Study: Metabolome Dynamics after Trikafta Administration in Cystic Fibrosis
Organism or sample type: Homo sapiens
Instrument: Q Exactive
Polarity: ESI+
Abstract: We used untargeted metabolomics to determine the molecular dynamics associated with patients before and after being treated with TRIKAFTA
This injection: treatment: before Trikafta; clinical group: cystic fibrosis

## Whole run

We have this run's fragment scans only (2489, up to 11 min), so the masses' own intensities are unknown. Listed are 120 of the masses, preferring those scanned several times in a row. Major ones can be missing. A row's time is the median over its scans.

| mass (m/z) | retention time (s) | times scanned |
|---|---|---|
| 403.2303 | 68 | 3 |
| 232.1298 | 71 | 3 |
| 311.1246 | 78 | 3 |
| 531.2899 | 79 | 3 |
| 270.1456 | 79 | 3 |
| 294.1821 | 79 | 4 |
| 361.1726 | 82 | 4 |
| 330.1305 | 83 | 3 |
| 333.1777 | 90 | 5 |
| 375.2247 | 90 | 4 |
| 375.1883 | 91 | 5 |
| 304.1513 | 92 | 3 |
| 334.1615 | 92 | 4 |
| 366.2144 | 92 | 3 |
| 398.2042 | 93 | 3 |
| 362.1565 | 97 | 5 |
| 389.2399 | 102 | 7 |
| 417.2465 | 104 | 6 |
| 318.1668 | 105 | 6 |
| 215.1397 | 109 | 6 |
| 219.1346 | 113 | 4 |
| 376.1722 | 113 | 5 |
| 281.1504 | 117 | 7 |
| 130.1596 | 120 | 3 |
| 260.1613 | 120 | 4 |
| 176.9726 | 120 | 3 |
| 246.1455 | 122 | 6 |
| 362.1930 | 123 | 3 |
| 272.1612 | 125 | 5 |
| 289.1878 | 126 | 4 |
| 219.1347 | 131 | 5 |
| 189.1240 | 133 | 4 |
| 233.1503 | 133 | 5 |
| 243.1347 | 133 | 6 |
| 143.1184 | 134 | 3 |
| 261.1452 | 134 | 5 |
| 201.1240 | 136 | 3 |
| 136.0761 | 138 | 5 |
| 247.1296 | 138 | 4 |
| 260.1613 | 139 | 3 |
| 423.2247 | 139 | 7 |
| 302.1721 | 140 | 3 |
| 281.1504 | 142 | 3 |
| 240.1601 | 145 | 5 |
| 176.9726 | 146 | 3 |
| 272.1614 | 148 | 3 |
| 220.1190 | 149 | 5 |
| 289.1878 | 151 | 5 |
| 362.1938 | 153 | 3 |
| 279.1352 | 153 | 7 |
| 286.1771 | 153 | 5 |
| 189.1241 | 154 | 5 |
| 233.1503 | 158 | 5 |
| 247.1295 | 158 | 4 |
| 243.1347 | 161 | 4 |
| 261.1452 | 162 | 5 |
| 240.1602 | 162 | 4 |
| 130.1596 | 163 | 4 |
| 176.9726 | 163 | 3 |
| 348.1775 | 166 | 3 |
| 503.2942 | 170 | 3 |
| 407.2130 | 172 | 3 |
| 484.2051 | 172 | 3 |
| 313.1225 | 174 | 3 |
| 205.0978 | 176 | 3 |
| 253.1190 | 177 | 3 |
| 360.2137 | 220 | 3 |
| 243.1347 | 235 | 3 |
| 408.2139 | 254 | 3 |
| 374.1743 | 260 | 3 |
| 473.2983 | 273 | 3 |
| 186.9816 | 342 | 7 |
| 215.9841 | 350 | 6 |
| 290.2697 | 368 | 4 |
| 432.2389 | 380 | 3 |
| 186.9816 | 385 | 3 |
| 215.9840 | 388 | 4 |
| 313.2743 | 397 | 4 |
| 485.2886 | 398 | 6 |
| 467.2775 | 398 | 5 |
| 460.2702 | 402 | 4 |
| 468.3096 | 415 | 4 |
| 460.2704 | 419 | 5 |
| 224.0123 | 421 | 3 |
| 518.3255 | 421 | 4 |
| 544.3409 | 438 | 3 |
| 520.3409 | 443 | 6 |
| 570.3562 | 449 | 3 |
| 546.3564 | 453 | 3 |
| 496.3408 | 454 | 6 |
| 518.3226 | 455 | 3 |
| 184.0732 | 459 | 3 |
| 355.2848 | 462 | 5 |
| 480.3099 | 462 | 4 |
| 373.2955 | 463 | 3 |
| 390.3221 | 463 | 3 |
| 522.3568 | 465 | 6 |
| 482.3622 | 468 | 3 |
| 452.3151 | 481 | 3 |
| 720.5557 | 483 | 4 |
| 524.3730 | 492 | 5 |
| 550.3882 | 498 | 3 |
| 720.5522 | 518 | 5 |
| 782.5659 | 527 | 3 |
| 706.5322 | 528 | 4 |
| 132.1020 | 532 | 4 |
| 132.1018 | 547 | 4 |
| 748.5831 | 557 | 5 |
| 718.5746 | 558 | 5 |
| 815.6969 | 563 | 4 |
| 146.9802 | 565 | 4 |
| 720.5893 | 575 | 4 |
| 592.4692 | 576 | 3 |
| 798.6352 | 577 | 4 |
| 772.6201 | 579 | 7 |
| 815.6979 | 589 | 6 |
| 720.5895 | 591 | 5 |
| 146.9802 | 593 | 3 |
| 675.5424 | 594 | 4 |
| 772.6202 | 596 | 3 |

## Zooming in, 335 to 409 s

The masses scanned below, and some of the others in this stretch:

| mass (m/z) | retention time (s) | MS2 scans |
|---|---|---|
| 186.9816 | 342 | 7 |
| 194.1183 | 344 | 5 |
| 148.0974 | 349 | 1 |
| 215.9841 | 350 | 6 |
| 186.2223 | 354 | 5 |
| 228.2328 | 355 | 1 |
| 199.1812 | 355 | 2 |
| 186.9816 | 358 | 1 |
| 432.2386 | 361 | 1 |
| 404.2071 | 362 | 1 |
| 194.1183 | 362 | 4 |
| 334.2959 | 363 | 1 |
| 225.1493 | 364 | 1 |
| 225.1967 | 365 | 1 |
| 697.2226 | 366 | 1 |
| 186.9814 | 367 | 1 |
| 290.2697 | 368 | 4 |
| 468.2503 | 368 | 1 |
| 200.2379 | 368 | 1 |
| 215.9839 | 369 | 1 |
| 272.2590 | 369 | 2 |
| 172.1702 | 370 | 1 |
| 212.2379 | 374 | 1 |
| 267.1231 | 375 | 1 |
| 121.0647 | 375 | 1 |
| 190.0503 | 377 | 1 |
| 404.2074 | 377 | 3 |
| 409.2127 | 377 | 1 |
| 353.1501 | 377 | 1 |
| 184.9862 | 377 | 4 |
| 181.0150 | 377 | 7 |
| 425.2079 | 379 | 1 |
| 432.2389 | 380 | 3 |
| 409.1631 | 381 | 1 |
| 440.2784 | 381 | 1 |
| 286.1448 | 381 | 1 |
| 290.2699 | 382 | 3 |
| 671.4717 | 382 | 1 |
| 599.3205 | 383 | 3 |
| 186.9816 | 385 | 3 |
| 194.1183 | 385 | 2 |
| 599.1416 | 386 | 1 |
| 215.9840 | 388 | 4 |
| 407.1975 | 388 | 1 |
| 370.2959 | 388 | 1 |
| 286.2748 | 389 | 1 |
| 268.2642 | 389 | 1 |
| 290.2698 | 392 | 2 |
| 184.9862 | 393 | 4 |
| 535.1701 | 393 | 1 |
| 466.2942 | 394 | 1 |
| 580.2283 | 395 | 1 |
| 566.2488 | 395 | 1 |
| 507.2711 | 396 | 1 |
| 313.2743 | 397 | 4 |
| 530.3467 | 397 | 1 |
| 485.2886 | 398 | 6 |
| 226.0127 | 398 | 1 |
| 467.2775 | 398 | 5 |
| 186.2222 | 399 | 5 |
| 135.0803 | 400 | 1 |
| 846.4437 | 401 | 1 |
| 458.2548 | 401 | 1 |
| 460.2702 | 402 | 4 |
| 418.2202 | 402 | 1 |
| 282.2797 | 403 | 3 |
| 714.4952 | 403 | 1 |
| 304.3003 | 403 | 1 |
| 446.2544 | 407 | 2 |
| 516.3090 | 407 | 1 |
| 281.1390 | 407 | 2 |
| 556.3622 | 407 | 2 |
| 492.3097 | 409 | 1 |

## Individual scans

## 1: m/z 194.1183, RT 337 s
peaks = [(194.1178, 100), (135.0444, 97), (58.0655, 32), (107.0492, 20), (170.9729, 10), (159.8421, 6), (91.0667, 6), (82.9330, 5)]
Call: Tentatively (4-carboxyphenyl)methyl-trimethylazanium, C[N+](C)(C)Cc1ccc(C(=O)O)cc1 (C11H16NO2, [M]+). (p = 0.57).
Annotated peaks:
- 194.1178 precursor
- 135.0444 C8H7O2+ (loss of C3H9N)
- 107.0492 C7H7O+ (loss of C4H9NO)
- 58.0655 C3H8N+ (loss of C8H8O2)
Ranked candidates for C11H16NO2 [M]+:
- 0.57 (4-carboxyphenyl)methyl-trimethylazanium, C[N+](C)(C)Cc1ccc(C(=O)O)cc1
- 0.06 (3-carboxyphenyl)methyl-trimethylazanium, C[N+](C)(C)Cc1cccc(C(=O)O)c1
- 0.37 other

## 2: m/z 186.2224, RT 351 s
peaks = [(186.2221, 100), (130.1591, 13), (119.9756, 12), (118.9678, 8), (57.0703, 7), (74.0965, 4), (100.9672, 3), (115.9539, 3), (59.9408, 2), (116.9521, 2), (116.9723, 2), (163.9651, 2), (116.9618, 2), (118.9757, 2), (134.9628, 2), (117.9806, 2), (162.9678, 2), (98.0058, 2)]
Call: Composition C12H28N+; not identified further.

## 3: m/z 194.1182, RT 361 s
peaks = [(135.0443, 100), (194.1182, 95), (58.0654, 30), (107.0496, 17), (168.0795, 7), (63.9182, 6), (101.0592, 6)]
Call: Tentatively (4-carboxyphenyl)methyl-trimethylazanium, C[N+](C)(C)Cc1ccc(C(=O)O)cc1 (C11H16NO2, [M]+). (p = 0.57).
Annotated peaks:
- 194.1182 precursor
- 135.0443 C8H7O2+ (loss of C3H9N)
- 107.0496 C7H7O+ (loss of C4H9NO)
- 101.0592 C5H9O2+ (loss of C6H7N)
- 58.0654 C3H8N+ (loss of C8H8O2)
Ranked candidates for C11H16NO2 [M]+:
- 0.57 (4-carboxyphenyl)methyl-trimethylazanium, C[N+](C)(C)Cc1ccc(C(=O)O)cc1
- 0.06 (3-carboxyphenyl)methyl-trimethylazanium, C[N+](C)(C)Cc1cccc(C(=O)O)c1
- 0.37 other

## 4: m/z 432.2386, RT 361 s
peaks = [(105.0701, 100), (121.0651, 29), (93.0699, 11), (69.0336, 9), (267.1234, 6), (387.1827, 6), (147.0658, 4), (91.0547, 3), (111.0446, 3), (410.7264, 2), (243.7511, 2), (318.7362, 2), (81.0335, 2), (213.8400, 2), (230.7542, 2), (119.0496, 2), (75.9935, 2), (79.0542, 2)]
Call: Ion formula probably C24H34NO6+. (p = 0.85).
Annotated peaks:
- 387.1827 C22H27O6+ (loss of C2H7N)
- 267.1234 C14H19O5+ (loss of C10H15NO)
- 147.0658 C6H11O4+
- 121.0651 C8H9O+
- 105.0701 C8H9+
- 93.0699 C7H9+
- 69.0336 C4H5O+

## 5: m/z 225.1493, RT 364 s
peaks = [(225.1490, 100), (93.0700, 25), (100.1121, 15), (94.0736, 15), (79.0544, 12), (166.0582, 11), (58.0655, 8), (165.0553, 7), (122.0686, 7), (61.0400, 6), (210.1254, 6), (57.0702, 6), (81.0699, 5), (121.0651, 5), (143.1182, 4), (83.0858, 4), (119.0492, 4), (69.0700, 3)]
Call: Likely formula C13H20O3 ([M+H]+, ion C13H21O3+). (p = 0.82).
Annotated peaks:
- 225.1490 precursor
- 210.1254 C12H18O3+•
- 121.0651 C8H9O+ (loss of C5H12O2)
- 119.0492 C8H7O+
- 93.0700 C7H9+ (loss of C6H12O3)
- 83.0858 C6H11+ (loss of C7H10O3)
- 81.0699 C6H9+ (loss of C7H12O3)
- 79.0544 C6H7+ (loss of C7H14O3)
- 69.0700 C5H9+ (loss of C8H12O3)
- 57.0702 C4H9+ (loss of C9H12O3)

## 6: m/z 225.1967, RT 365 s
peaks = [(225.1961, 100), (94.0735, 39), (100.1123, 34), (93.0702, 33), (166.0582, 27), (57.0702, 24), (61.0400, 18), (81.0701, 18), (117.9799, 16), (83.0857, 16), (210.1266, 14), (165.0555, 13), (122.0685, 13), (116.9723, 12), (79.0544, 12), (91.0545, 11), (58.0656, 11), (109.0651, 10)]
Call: Composition C13H25N2O+; not identified further. (p = 0.94). Class: Organic carbonic acids and derivatives.
Annotated peaks:
- 225.1961 precursor
- 109.0651 C7H9O+ (loss of C6H16N2)
- 100.1123 C6H14N+ (loss of C7H11NO)
- 93.0702 C7H9+ (loss of C6H16N2O)
- 91.0545 C7H7+
- 83.0857 C6H11+ (loss of C7H14N2O)
- 81.0701 C6H9+ (loss of C7H16N2O)
- 79.0544 C6H7+ (loss of C7H18N2O)
- 58.0656 C3H8N+ (loss of C10H17NO)
- 57.0702 C4H9+ (loss of C9H16N2O)

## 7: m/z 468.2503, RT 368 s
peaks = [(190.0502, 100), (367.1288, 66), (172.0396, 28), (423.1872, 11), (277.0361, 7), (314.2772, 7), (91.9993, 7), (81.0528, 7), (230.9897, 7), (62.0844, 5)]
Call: Ion formula probably C26H34N3O5+. (p = 0.77).
Annotated peaks:
- 367.1288 C20H19N2O5+ (loss of C6H15N)
- 190.0502 C10H8NO3+
- 172.0396 C10H6NO2+

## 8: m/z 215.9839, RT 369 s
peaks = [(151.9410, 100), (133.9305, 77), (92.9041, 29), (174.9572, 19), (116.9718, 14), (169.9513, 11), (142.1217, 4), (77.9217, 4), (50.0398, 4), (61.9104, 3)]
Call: Likely inorganic or metal-containing ion. (p = 0.80)

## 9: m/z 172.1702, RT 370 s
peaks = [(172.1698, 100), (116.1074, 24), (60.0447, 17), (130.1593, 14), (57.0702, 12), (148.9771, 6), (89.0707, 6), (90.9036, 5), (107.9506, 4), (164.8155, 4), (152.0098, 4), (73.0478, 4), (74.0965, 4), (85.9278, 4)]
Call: Tentatively N,N-Dibutylacetamide, CCCCN(CCCC)C(C)=O (C10H21NO, [M+H]+). (p = 0.63). Class: Carboxylic acids and derivatives.
Annotated peaks:
- 172.1698 precursor
- 130.1593 C8H20N+ (loss of C2H2O)
- 116.1074 C6H14NO+ (loss of C4H8)
- 74.0965 C4H12N+ (loss of C6H10O)
- 60.0447 C2H6NO+ (loss of C8H16)
- 57.0702 C4H9+ (loss of C6H13NO)
Ranked candidates for C10H21NO [M+H]+:
- 0.63 N,N-Dibutylacetamide, CCCCN(CCCC)C(C)=O
- 0.37 other

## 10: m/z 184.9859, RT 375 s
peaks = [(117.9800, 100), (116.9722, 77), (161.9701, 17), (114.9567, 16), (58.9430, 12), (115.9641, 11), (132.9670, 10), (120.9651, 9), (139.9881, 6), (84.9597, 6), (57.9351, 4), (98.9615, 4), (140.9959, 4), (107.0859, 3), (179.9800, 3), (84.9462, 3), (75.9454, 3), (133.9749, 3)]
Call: Likely inorganic or metal-containing ion. (p = 0.80)

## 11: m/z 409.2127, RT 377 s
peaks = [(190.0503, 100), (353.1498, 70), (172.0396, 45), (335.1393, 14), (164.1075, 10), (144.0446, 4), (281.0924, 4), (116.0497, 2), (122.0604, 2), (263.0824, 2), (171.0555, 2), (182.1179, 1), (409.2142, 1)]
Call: Losses from the precursor: C4H8 to 353.1498. Candidate ion formulas, none certain: C24H29N2O4+ 0.76. The first would be C24H28N2O4 as [M+H]+. If C24H29N2O4+: fragments: 353.1498 C20H21N2O4+, 335.1393 C20H19N2O3+, 190.0503 C10H8NO3+, 172.0396 C10H6NO2+, 164.1075 C10H14NO+, 144.0446 C9H6NO+.

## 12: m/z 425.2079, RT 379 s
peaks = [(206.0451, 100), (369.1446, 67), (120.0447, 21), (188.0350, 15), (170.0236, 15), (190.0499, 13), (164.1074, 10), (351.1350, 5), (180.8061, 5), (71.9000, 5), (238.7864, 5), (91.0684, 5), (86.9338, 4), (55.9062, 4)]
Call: Ion formula probably C24H29N2O5+. (p = 0.76). Class: Benzene and substituted derivatives.
Annotated peaks:
- 369.1446 C20H21N2O5+ (loss of C4H8)
- 351.1350 C20H19N2O4+ (loss of C4H10O)
- 206.0451 C10H8NO4+
- 190.0499 C10H8NO3+
- 188.0350 C10H6NO3+
- 164.1074 C10H14NO+
- 120.0447 C7H6NO+

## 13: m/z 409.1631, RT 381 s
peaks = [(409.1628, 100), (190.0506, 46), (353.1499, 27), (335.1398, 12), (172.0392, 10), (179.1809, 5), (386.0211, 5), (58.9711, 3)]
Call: Composition C22H26NaO6+; not identified further. Another ion of the same compound would help confirm this.

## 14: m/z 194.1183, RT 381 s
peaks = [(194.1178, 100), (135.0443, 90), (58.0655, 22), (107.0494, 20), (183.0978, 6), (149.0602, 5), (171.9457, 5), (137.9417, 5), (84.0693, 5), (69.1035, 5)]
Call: Tentatively (4-carboxyphenyl)methyl-trimethylazanium, C[N+](C)(C)Cc1ccc(C(=O)O)cc1 (C11H16NO2, [M]+). (p = 0.56).
Annotated peaks:
- 194.1178 precursor
- 149.0602 C9H9O2+ (loss of C2H7N)
- 135.0443 C8H7O2+ (loss of C3H9N)
- 107.0494 C7H7O+ (loss of C4H9NO)
- 58.0655 C3H8N+ (loss of C8H8O2)
Ranked candidates for C11H16NO2 [M]+:
- 0.56 (4-carboxyphenyl)methyl-trimethylazanium, C[N+](C)(C)Cc1ccc(C(=O)O)cc1
- 0.06 (3-carboxyphenyl)methyl-trimethylazanium, C[N+](C)(C)Cc1cccc(C(=O)O)c1
- 0.38 other

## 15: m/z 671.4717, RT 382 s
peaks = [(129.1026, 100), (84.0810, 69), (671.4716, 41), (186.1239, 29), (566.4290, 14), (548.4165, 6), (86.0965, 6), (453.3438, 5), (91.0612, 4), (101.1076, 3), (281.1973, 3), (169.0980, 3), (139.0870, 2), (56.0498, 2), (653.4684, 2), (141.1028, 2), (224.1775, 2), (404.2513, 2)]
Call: Likely formula C33H62N6O8 ([M+H]+, ion C33H63N6O8+). (p = 0.84). Class: Polypeptides.
Annotated peaks:
- 671.4716 precursor
- 566.4290 C30H56N5O5+ (loss of C3H7NO3)
- 186.1239 C8H16N3O2+
- 129.1026 C6H13N2O+
- 86.0965 C5H12N+
- 84.0810 C5H10N+

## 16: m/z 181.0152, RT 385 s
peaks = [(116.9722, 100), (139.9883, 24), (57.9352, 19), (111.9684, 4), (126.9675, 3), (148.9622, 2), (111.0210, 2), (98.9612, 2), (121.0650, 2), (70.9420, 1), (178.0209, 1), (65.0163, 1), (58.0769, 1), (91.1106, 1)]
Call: Likely inorganic or metal-containing ion. (p = 0.80)

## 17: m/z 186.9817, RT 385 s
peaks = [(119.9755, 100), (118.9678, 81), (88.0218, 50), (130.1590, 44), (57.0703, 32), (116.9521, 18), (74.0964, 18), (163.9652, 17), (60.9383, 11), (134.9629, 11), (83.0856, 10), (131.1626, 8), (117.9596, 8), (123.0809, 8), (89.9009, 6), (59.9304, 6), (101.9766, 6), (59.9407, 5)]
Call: Likely inorganic or metal-containing ion. (p = 0.80)

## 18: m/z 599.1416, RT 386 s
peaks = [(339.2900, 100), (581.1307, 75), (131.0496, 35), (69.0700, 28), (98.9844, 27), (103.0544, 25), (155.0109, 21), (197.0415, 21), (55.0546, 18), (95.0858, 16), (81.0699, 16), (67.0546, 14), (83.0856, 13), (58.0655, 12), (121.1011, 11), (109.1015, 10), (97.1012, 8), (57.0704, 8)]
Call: Losses from the precursor: H2O to 581.1307. Small ions: 121.1011 C9H13+, 109.1015 C8H13+, 103.0544 C8H7+, 97.1012 C7H13+, 95.0858 C7H11+, 83.0856 C6H11+, 81.0699 C6H9+, 69.0700 C5H9+, 67.0546 C5H7+, 58.0655 C3H8N+, 57.0704 C4H9+, 55.0546 C4H7+.

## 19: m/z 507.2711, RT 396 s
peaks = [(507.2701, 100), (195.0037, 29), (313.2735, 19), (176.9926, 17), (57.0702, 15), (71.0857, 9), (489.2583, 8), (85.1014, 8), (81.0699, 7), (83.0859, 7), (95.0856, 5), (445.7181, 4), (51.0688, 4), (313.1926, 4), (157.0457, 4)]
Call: Likely the lipid LPG 16:0 (C22H45O9P, [M+Na]+). (p = 0.85).
Annotated peaks:
- 507.2701 precursor
- 489.2583 C22H43NaO8P+ (loss of H2O)
- 313.2735 C19H37O3+ (loss of C3H8NaO6P)
- 195.0037 C3H9NaO6P+
- 176.9926 C3H7NaO5P+
- 95.0856 C7H11+
- 85.1014 C6H13+
- 83.0859 C6H11+
- 81.0699 C6H9+
- 71.0857 C5H11+
- 57.0702 C4H9+

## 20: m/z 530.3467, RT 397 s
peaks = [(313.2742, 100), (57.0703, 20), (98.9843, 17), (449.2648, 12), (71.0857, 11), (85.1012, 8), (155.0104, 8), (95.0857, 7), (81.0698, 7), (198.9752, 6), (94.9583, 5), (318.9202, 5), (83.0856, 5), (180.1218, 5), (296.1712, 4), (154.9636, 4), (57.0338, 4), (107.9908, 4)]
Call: Likely the lipid LPG 18:0 (C24H49O9P, [M+NH4]+). (p = 0.89).
Annotated peaks:
- 313.2742 C19H37O3+
- 155.0104 C3H8O5P+
- 98.9843 H4O4P+
- 95.0857 C7H11+
- 85.1012 C6H13+
- 83.0856 C6H11+
- 81.0698 C6H9+
- 71.0857 C5H11+
- 57.0703 C4H9+

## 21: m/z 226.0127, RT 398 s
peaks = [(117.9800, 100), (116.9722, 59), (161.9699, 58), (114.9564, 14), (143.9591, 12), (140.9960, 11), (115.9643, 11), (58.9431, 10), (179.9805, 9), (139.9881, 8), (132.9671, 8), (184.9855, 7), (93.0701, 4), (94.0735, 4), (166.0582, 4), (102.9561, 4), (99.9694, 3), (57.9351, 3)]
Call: Likely inorganic or metal-containing ion. (p = 0.80)

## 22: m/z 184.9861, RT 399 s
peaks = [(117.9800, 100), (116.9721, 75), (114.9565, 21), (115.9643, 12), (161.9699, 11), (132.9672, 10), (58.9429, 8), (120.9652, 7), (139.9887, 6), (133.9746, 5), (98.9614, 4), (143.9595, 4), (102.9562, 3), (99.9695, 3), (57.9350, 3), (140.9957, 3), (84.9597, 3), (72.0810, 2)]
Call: Likely inorganic or metal-containing ion. (p = 0.80)

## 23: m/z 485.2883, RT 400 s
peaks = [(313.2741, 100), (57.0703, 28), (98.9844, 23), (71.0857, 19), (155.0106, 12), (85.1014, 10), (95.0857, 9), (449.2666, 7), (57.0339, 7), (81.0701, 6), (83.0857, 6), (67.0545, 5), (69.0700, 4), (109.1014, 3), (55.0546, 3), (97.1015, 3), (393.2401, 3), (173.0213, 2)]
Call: Comes out with scan 19, and together they fit one molecule, C22H45O9P, as [M+Na]+ there and [M+H]+ here. A weak lead: LPG 16:0, C22H45O9P, [M+H]+. (p = 0.67).
Annotated peaks:
- 449.2666 C22H42O7P+ (loss of 2 H2O)
- 313.2741 C19H37O3+ (loss of C3H9O6P)
- 155.0106 C3H8O5P+
- 98.9844 H4O4P+
- 95.0857 C7H11+
- 85.1014 C6H13+
- 83.0857 C6H11+
- 81.0701 C6H9+
- 71.0857 C5H11+
- 67.0545 C5H7+
- 57.0703 C4H9+
- 57.0339 C3H5O+

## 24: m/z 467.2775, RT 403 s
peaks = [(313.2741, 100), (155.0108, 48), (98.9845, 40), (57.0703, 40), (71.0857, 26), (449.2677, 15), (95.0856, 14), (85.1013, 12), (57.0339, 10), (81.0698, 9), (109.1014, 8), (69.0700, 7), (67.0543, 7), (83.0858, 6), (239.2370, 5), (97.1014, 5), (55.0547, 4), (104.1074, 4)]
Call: Ion formula probably C22H44O8P+. (p = 0.68). Class: Glycerophospholipids.
Annotated peaks:
- 449.2677 C22H42O7P+ (loss of H2O)
- 313.2741 C19H37O3+ (loss of C3H7O5P)
- 239.2370 C16H31O+
- 155.0108 C3H8O5P+
- 109.1014 C8H13+
- 98.9845 H4O4P+
- 97.1014 C7H13+
- 95.0856 C7H11+
- 85.1013 C6H13+
- 83.0858 C6H11+
- 81.0698 C6H9+
- 71.0857 C5H11+
- 69.0700 C5H9+
- 67.0543 C5H7+
- 57.0703 C4H9+
- 57.0339 C3H5O+
- 55.0547 C4H7+

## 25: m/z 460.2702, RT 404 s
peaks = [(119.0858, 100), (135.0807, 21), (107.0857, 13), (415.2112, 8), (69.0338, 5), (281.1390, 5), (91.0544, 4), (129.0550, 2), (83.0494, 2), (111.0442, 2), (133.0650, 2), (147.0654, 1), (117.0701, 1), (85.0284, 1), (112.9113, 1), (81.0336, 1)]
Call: Candidate ion formulas, none certain: C26H38NO6+ 0.84. If C26H38NO6+: fragment formulas: 415.2112 C24H31O6+, 281.1390 C15H21O5+, 135.0807 C9H11O+, 119.0858 C9H11+, 107.0857 C8H11+, 91.0544 C7H7+, 69.0338 C4H5O+. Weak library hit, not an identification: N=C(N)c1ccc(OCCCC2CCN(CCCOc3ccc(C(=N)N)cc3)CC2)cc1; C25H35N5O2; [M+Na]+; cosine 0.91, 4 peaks.

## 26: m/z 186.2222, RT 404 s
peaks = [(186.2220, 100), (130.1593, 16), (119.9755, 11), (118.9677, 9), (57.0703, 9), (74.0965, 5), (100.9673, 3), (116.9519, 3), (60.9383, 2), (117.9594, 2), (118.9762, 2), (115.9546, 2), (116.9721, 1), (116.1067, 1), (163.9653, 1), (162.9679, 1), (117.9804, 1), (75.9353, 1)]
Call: Composition C12H28N+; not identified further.

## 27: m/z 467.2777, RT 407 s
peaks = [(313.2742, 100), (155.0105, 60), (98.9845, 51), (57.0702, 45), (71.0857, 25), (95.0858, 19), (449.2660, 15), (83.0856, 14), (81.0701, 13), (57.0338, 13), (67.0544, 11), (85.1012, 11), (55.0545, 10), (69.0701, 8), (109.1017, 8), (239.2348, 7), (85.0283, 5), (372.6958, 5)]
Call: Ion formula probably C22H44O8P+. (p = 0.68).
Annotated peaks:
- 449.2660 C22H42O7P+ (loss of H2O)
- 313.2742 C19H37O3+ (loss of C3H7O5P)
- 155.0105 C3H8O5P+
- 109.1017 C8H13+
- 98.9845 H4O4P+
- 95.0858 C7H11+
- 85.1012 C6H13+
- 85.0283 C4H5O2+
- 83.0856 C6H11+
- 81.0701 C6H9+
- 71.0857 C5H11+
- 69.0701 C5H9+
- 67.0544 C5H7+
- 57.0702 C4H9+
- 57.0338 C3H5O+
- 55.0545 C4H7+

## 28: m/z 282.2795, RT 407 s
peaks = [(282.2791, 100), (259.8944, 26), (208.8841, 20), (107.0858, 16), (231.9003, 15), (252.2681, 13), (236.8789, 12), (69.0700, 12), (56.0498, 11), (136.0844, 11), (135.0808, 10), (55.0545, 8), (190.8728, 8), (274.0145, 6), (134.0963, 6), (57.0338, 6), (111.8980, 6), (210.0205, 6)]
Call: Composition C18H36NO+; not identified further. This scan alone may not settle the call.

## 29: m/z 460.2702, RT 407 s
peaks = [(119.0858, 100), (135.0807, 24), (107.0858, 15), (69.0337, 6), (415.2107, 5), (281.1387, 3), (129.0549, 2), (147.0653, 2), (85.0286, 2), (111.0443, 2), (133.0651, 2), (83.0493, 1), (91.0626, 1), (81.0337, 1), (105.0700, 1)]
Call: Candidate ion formulas, none certain: C26H38NO6+ 0.87. If C26H38NO6+: peaks explained: 415.2107 C24H31O6+, 135.0807 C9H11O+, 119.0858 C9H11+, 107.0858 C8H11+, 69.0337 C4H5O+. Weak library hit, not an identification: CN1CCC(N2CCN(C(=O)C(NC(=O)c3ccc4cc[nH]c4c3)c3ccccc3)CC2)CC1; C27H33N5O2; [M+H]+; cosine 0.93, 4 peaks.

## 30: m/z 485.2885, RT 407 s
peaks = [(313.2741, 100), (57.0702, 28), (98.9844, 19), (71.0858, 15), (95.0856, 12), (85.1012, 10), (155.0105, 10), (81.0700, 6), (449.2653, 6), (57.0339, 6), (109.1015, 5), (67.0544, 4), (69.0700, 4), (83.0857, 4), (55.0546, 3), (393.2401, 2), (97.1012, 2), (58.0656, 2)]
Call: Comes out with scan 19, and the two masses fit one molecule, C22H45O9P, as [M+Na]+ there and [M+H]+ here. A weak lead: LPG 16:0, C22H45O9P, [M+H]+. (p = 0.67).
Annotated peaks:
- 449.2653 C22H42O7P+ (loss of 2 H2O)
- 313.2741 C19H37O3+ (loss of C3H9O6P)
- 155.0105 C3H8O5P+
- 109.1015 C8H13+
- 98.9844 H4O4P+
- 95.0856 C7H11+
- 85.1012 C6H13+
- 81.0700 C6H9+
- 71.0858 C5H11+
- 67.0544 C5H7+
- 57.0702 C4H9+
- 57.0339 C3H5O+

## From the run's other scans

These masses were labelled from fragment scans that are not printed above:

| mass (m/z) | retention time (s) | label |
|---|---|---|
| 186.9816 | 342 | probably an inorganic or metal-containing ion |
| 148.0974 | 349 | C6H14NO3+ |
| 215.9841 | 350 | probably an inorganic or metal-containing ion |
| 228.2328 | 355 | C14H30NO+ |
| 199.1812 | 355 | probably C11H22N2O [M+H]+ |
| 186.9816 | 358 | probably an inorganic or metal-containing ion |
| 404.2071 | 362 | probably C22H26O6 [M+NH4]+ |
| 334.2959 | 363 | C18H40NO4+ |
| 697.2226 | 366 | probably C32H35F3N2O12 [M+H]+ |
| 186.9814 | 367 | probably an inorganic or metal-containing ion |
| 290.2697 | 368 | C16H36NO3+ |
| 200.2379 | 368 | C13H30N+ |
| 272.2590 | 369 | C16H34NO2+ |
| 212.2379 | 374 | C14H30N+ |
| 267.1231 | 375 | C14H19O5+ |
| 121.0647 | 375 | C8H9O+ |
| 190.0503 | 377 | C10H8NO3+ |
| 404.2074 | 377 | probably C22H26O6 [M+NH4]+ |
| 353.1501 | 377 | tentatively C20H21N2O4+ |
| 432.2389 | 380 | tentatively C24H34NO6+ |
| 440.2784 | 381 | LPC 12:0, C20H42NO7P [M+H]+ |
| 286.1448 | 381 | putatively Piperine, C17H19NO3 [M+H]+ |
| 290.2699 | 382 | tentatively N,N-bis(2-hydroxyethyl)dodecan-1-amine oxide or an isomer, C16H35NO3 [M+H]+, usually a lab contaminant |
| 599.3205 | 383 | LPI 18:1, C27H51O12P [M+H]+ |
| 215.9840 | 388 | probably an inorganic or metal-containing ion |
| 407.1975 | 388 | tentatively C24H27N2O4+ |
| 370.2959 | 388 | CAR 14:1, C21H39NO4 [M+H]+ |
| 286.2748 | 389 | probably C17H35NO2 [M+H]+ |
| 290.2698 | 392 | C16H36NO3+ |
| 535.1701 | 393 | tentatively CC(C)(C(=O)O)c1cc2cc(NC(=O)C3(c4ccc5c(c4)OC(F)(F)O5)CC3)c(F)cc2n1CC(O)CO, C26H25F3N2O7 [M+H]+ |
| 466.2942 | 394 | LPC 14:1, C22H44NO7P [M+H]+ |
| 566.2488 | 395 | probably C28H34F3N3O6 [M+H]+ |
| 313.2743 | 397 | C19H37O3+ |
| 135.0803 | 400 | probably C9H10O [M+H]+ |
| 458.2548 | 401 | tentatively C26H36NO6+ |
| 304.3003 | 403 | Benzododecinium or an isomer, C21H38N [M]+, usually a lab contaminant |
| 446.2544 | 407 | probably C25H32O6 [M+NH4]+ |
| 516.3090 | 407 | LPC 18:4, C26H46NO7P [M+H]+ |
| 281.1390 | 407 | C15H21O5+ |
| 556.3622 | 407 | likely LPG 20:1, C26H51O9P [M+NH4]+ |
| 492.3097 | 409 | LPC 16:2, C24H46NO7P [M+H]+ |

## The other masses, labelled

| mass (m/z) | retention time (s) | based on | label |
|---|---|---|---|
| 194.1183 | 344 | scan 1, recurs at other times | tentatively (4-carboxyphenyl)methyl-trimethylazanium, C11H16NO2 [M]+, usually a lab contaminant (perhaps background, or a peak's tail) |
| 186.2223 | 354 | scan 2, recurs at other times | probably C12H28N+ (perhaps background, or a peak's tail) |
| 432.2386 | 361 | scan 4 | tentatively C24H34NO6+ |
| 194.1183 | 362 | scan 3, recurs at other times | tentatively (4-carboxyphenyl)methyl-trimethylazanium, C11H16NO2 [M]+, usually a lab contaminant (perhaps background, or a peak's tail) |
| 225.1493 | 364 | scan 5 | probably C13H20O3 [M+H]+ |
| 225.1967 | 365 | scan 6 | C13H25N2O+ |
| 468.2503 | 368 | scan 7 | tentatively C26H34N3O5+ |
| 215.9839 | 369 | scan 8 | probably an inorganic or metal-containing ion |
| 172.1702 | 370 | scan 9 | tentatively N,N-Dibutylacetamide, C10H21NO [M+H]+, usually a lab contaminant |
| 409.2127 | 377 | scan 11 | unlabelled |
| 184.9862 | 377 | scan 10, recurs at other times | probably an inorganic or metal-containing ion (perhaps background, or a peak's tail) |
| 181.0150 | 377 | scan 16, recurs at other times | probably an inorganic or metal-containing ion (perhaps background, or a peak's tail) |
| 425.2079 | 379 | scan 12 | tentatively C24H29N2O5+ |
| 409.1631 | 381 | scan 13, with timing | probably [M+Na]+ of the molecule that gives 404.2074 (C22H26O6) |
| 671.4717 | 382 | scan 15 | probably C33H62N6O8 [M+H]+ |
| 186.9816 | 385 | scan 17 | probably an inorganic or metal-containing ion |
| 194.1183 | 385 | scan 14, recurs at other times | tentatively (4-carboxyphenyl)methyl-trimethylazanium, C11H16NO2 [M]+, usually a lab contaminant (perhaps background, or a peak's tail) |
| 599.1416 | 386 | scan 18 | unlabelled |
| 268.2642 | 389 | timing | probably [M+H-H2O]+ of the molecule that gives 286.2748 (C17H35NO2) |
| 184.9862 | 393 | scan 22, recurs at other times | probably an inorganic or metal-containing ion (perhaps background, or a peak's tail) |
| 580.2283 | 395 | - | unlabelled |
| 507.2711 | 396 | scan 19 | likely LPG 16:0, C22H45O9P [M+Na]+ |
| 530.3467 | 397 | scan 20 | likely LPG 18:0, C24H49O9P [M+NH4]+ |
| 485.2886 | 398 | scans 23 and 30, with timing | probably [M+H]+ of the molecule that gives 507.2711 (likely LPG 16:0) |
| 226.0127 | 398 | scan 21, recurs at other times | probably an inorganic or metal-containing ion (perhaps background, or a peak's tail) |
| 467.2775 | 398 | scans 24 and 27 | tentatively C22H44O8P+ |
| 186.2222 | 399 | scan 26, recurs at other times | probably C12H28N+ (perhaps background, or a peak's tail) |
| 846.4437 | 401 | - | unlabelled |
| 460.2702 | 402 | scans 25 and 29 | unlabelled |
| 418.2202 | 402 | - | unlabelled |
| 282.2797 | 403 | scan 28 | probably C18H36NO+ |
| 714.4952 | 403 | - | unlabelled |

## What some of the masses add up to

- At 377 s, 2 masses probably come from one molecule, C22H26O6: 404.2074 [M+NH4]+ and 409.1631 [M+Na]+.
- At 389 s, 2 masses probably come from one molecule, C17H35NO2: 286.2748 [M+H]+ and 268.2642 [M+H-H2O]+.
- At 396 s, 2 masses probably come from one molecule, likely LPG 16:0 (C22H45O9P): 507.2711 [M+Na]+ and 485.2886 [M+H]+.